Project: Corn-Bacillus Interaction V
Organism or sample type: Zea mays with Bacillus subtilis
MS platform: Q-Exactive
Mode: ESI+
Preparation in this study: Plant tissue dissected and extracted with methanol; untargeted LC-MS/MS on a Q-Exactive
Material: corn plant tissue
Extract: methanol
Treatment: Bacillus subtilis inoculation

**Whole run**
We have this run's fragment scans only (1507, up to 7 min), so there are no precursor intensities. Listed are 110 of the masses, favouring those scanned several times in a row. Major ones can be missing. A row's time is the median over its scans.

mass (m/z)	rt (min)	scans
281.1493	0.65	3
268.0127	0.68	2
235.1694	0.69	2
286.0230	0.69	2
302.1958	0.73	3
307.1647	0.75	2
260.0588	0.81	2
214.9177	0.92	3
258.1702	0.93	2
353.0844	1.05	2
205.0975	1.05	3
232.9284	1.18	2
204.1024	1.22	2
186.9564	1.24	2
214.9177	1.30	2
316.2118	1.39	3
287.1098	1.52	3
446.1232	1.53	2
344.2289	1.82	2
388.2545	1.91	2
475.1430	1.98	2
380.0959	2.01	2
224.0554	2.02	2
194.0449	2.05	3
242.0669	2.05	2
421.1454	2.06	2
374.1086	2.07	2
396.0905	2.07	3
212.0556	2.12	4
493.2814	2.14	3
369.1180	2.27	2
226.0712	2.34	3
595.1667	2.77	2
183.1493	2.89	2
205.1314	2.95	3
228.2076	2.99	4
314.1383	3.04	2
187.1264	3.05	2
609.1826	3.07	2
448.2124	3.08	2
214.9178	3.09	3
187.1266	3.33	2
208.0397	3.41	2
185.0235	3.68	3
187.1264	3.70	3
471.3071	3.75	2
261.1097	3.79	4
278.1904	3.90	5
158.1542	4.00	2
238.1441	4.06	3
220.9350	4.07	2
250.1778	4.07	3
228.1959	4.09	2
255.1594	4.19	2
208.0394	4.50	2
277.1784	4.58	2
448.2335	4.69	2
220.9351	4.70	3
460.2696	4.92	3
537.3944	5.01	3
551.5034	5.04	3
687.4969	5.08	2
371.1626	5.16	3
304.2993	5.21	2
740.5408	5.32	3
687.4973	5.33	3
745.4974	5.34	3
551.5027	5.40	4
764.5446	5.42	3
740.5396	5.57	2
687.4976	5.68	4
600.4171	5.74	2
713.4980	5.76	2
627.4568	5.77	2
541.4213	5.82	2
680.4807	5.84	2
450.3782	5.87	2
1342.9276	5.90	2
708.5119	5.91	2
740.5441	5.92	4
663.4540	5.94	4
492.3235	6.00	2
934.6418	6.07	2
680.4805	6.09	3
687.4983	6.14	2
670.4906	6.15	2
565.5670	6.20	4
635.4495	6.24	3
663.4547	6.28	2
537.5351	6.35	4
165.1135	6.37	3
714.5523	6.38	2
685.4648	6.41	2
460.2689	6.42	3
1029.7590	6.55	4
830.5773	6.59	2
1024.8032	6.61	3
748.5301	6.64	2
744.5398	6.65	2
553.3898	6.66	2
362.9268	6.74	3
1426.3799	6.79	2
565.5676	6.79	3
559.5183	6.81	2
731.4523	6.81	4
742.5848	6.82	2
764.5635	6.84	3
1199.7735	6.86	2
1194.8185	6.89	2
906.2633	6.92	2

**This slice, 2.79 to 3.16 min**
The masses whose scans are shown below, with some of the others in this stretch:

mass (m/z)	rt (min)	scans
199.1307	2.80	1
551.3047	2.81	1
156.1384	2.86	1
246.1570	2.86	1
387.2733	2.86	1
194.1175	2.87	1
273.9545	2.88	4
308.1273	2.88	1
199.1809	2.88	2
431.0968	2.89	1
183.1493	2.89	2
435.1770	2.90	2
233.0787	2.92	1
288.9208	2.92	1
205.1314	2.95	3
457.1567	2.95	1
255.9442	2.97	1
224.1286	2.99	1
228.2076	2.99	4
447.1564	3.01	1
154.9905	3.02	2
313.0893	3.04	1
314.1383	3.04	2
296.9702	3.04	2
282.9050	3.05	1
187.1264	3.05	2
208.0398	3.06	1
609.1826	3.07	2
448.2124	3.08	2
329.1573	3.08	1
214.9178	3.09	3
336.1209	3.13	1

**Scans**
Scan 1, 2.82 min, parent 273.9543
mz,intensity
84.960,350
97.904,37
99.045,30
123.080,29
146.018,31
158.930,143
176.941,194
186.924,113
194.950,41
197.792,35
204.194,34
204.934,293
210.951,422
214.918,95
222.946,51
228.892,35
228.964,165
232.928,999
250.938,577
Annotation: Reads as inorganic or metal-containing ion.

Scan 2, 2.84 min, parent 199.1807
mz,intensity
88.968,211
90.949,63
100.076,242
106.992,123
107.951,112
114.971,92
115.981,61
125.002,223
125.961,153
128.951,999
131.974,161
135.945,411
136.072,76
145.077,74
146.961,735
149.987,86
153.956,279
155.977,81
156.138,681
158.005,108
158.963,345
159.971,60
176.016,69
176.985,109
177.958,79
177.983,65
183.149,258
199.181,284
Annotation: Best ion formula, uncertain: C11H23N2O+. This spectrum alone may not be enough to confirm it. Some main peaks are unassigned, so the spectrum may be mixed.

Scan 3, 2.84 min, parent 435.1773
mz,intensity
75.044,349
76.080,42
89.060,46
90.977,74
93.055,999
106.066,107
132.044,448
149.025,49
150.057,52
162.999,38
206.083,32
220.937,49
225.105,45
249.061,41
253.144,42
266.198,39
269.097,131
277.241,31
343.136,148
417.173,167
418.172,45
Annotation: Fragment formulas: 253.144 C14H21O4+, 132.044 C8H6NO+, 106.066 C7H8N+, 93.055 C3H9O3+, 89.060 C4H9O2+, 75.044 C3H7O2+. C21H27N2O8+; most likely C21H26N2O8 as [M+H]+. No structure assigned. Class: Benzene and substituted derivatives.
Candidates for C21H26N2O8 [M+H]+, with the chance of each: O=C(Nc1ccc(Cc2ccc(NC(=O)OCC(O)CO)cc2)cc1)OCC(O)CO (in silico): 20%; O=C(Nc1ccc(Cc2ccc(NC(=O)OC(CO)CO)cc2)cc1)OC(CO)CO: 3%; not listed: 77%

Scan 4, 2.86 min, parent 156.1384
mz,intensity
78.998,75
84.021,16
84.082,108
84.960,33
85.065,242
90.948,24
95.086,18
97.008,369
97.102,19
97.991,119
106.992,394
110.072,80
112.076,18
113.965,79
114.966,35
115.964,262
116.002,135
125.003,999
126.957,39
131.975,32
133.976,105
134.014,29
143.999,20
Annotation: Best ion formula, uncertain: C9H18NO+. May be an in-source fragment. Some main peaks are unassigned, so the spectrum may be mixed.

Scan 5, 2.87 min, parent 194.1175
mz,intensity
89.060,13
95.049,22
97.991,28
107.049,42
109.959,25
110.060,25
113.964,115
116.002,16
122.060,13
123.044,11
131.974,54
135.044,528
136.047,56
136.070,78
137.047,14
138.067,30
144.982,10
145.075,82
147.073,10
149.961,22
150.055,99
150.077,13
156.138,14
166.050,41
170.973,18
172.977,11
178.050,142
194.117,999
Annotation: Fragment formulas: 150.055 C8H8NO2+, 135.044 C8H7O2+, 110.060 C6H8NO+, 107.049 C7H7O+. C11H16NO2+; most likely C11H15NO2 as [M+H]+. No structure assigned.

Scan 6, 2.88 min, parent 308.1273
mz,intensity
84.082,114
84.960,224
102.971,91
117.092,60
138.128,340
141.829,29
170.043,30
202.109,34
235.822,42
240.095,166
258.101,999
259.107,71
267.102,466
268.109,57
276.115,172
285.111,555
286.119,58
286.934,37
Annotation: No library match. No formula scored well. By mass alone: 138.128 C9H16N+, 117.092 C6H13O2+, 84.082 C5H10N+.

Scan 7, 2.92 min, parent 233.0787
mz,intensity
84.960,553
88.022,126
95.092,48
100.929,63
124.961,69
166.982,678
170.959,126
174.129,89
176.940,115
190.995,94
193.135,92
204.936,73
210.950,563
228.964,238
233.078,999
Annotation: Reads as inorganic or metal-containing ion. A better scan would help confirm this.

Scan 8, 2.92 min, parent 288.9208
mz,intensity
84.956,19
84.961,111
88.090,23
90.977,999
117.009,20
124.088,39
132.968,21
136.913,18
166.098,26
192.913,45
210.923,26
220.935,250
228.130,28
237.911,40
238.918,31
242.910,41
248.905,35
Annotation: Reads as inorganic or metal-containing ion.

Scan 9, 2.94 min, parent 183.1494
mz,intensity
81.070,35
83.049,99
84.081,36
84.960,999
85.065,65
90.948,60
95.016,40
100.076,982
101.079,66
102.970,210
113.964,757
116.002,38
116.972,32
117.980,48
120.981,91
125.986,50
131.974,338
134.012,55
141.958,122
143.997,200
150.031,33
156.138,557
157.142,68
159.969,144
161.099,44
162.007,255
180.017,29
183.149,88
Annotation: Ion formula C10H19N2O+; adduct and structure open. A better scan would help confirm this. Some main peaks are unassigned, so the spectrum may be mixed.

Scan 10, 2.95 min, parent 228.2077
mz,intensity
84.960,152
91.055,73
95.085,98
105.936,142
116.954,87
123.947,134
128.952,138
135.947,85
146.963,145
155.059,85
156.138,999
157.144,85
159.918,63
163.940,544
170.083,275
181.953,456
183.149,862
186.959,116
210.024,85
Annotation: Best ion formula, uncertain: C12H26N3O+. A better scan would help confirm this.

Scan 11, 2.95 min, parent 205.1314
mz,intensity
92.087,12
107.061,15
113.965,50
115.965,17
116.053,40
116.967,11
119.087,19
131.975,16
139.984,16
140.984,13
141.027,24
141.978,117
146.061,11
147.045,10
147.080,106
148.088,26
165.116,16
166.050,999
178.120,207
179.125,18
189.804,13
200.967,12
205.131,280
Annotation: Best ion formula, uncertain: C10H18N2NaO+. A better scan would help confirm this. Some main peaks are unassigned, so the spectrum may be mixed.

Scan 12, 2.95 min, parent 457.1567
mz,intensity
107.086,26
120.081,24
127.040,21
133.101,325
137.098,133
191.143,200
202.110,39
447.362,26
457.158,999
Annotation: Comes out with scan 3, and together they fit one molecule, C21H26N2O8, as [M+H]+ there and [M+Na]+ here. That would make the ion C21H26N2NaO8+.

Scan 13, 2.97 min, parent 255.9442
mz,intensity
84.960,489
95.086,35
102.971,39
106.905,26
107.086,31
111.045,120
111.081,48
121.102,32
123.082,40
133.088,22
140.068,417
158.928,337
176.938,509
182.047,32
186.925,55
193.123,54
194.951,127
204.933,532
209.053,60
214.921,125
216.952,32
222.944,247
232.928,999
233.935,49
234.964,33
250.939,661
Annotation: Reads as inorganic or metal-containing ion.

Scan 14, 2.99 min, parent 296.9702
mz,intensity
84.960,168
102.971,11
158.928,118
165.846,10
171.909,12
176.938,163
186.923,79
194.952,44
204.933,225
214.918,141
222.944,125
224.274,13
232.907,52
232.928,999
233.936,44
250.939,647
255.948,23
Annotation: Reads as inorganic or metal-containing ion.

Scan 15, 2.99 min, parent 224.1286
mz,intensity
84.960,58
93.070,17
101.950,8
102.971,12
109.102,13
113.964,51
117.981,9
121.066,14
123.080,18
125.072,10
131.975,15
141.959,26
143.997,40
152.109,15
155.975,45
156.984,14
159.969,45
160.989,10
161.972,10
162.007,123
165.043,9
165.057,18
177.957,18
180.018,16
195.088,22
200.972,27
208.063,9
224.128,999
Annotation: Best ion formula, uncertain: C12H18NO3+. This spectrum alone may not be enough to confirm it.

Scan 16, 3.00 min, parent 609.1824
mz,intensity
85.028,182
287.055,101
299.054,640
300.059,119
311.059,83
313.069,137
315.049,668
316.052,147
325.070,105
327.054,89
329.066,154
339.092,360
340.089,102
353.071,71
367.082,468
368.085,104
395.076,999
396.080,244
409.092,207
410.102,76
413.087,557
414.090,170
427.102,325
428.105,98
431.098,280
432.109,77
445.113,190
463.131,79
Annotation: Assigned product ions: 315.049 C16H11O7+, 299.054 C16H11O6+. Ion formula C28H33O15+; adduct and structure open. Class: Flavonoids.

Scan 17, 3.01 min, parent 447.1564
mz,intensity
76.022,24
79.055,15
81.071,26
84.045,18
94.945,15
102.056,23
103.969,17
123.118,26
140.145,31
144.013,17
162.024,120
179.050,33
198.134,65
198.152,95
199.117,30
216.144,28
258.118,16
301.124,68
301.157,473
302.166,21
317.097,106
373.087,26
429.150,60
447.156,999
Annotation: C20H28N2NaO6S+; most likely C20H28N2O6S as [M+Na]+. No structure assigned. A better scan would help confirm this.

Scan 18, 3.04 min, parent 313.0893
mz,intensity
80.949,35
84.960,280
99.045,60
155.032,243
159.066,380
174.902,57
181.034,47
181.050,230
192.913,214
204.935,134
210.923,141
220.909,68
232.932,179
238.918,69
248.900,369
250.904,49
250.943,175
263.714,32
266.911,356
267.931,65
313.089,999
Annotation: Fragments: 181.050 C9H9O4+, 181.034 C5H9O7+, 159.066 C7H11O4+, 155.032 C5H8NaO4+, 99.045 C5H7O2+. Best ion formula, uncertain: C12H18NaO8+.

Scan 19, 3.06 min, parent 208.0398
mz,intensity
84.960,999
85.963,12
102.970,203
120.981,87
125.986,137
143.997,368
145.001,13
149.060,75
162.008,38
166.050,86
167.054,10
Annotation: Probably not a sample metabolite as such: calcium adduct ion, CaC7H10N3O2+.

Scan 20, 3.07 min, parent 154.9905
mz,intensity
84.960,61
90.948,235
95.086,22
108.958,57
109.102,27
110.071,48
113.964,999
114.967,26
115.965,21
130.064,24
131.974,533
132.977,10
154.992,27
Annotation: Reads as inorganic or metal-containing ion.

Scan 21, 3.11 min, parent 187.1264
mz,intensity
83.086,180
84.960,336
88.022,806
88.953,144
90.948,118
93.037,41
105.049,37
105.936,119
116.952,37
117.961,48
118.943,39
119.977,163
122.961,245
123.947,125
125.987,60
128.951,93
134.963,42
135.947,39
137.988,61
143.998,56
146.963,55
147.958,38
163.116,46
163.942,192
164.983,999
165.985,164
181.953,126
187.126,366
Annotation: Best ion formula, uncertain: C9H19N2S+. Some main peaks are unassigned, so the spectrum may be mixed.

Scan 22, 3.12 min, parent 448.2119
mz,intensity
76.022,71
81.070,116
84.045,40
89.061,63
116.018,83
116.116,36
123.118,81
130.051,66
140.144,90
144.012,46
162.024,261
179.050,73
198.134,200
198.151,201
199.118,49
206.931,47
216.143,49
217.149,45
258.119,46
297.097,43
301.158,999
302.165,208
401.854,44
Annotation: Tentatively CCCCCCC(CC=O)SCC(NC(=O)CCC(N)C(=O)O)C(=O)NCC(=O)O or a related isomer (C19H33N3O7S, [M+H]+). Class: Carboxylic acids and derivatives.
Candidates for C19H33N3O7S [M+H]+, with the chance of each: CCCCCCC(CC=O)SCC(NC(=O)CCC(N)C(=O)O)C(=O)NCC(=O)O: 42%; CCCCCCCC(C=O)SCC(NC(=O)CCC(N)C(=O)O)C(=O)NCC(=O)O (in silico): 4%; not listed: 54%

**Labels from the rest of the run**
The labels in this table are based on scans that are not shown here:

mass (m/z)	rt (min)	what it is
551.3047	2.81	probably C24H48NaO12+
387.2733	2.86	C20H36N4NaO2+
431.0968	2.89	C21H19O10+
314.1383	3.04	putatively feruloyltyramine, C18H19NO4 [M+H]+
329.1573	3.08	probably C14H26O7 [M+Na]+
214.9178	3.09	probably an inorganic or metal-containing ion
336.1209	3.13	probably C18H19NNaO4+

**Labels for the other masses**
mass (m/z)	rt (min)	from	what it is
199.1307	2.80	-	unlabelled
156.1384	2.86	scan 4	tentatively C9H18NO+ (the spectrum may be mixed)
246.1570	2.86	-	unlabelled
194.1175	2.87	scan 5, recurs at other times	probably C11H15NO2 [M+H]+ (perhaps background, or a peak's tail)
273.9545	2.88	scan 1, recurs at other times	probably an inorganic or metal-containing ion (perhaps background, or a peak's tail)
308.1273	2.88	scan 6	unlabelled
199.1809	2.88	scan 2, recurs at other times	tentatively C11H23N2O+ (the spectrum may be mixed) (perhaps background, or a peak's tail)
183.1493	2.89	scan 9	probably C10H19N2O+ (the spectrum may be mixed)
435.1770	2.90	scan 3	probably C21H26N2O8 [M+H]+
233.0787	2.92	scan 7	probably an inorganic or metal-containing ion
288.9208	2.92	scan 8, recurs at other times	probably an inorganic or metal-containing ion (perhaps background, or a peak's tail)
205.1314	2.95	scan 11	tentatively C10H18N2NaO+ (the spectrum may be mixed)
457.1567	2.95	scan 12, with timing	probably [M+Na]+ of the molecule that gives 435.1770 (C21H26N2O8)
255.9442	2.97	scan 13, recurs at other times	probably an inorganic or metal-containing ion (perhaps background, or a peak's tail)
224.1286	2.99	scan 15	tentatively C12H18NO3+
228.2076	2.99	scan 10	tentatively C12H26N3O+
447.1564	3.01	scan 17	probably C20H28N2O6S [M+Na]+
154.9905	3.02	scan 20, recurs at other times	probably an inorganic or metal-containing ion (perhaps background, or a peak's tail)
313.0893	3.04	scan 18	tentatively C12H18NaO8+
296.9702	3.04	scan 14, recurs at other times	probably an inorganic or metal-containing ion (perhaps background, or a peak's tail)
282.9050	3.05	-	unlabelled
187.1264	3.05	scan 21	tentatively C9H19N2S+ (the spectrum may be mixed)
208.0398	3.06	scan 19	probably a calcium adduct ion
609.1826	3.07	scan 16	C28H33O15+
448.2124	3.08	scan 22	tentatively CCCCCCC(CC=O)SCC(NC(=O)CCC(N)C(=O)O)C(=O)NCC(=O)O or an isomer, C19H33N3O7S [M+H]+

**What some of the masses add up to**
- At 2.90 min, 2 masses probably come from one molecule, C21H26N2O8: 435.1770 [M+H]+ and 457.1567 [M+Na]+.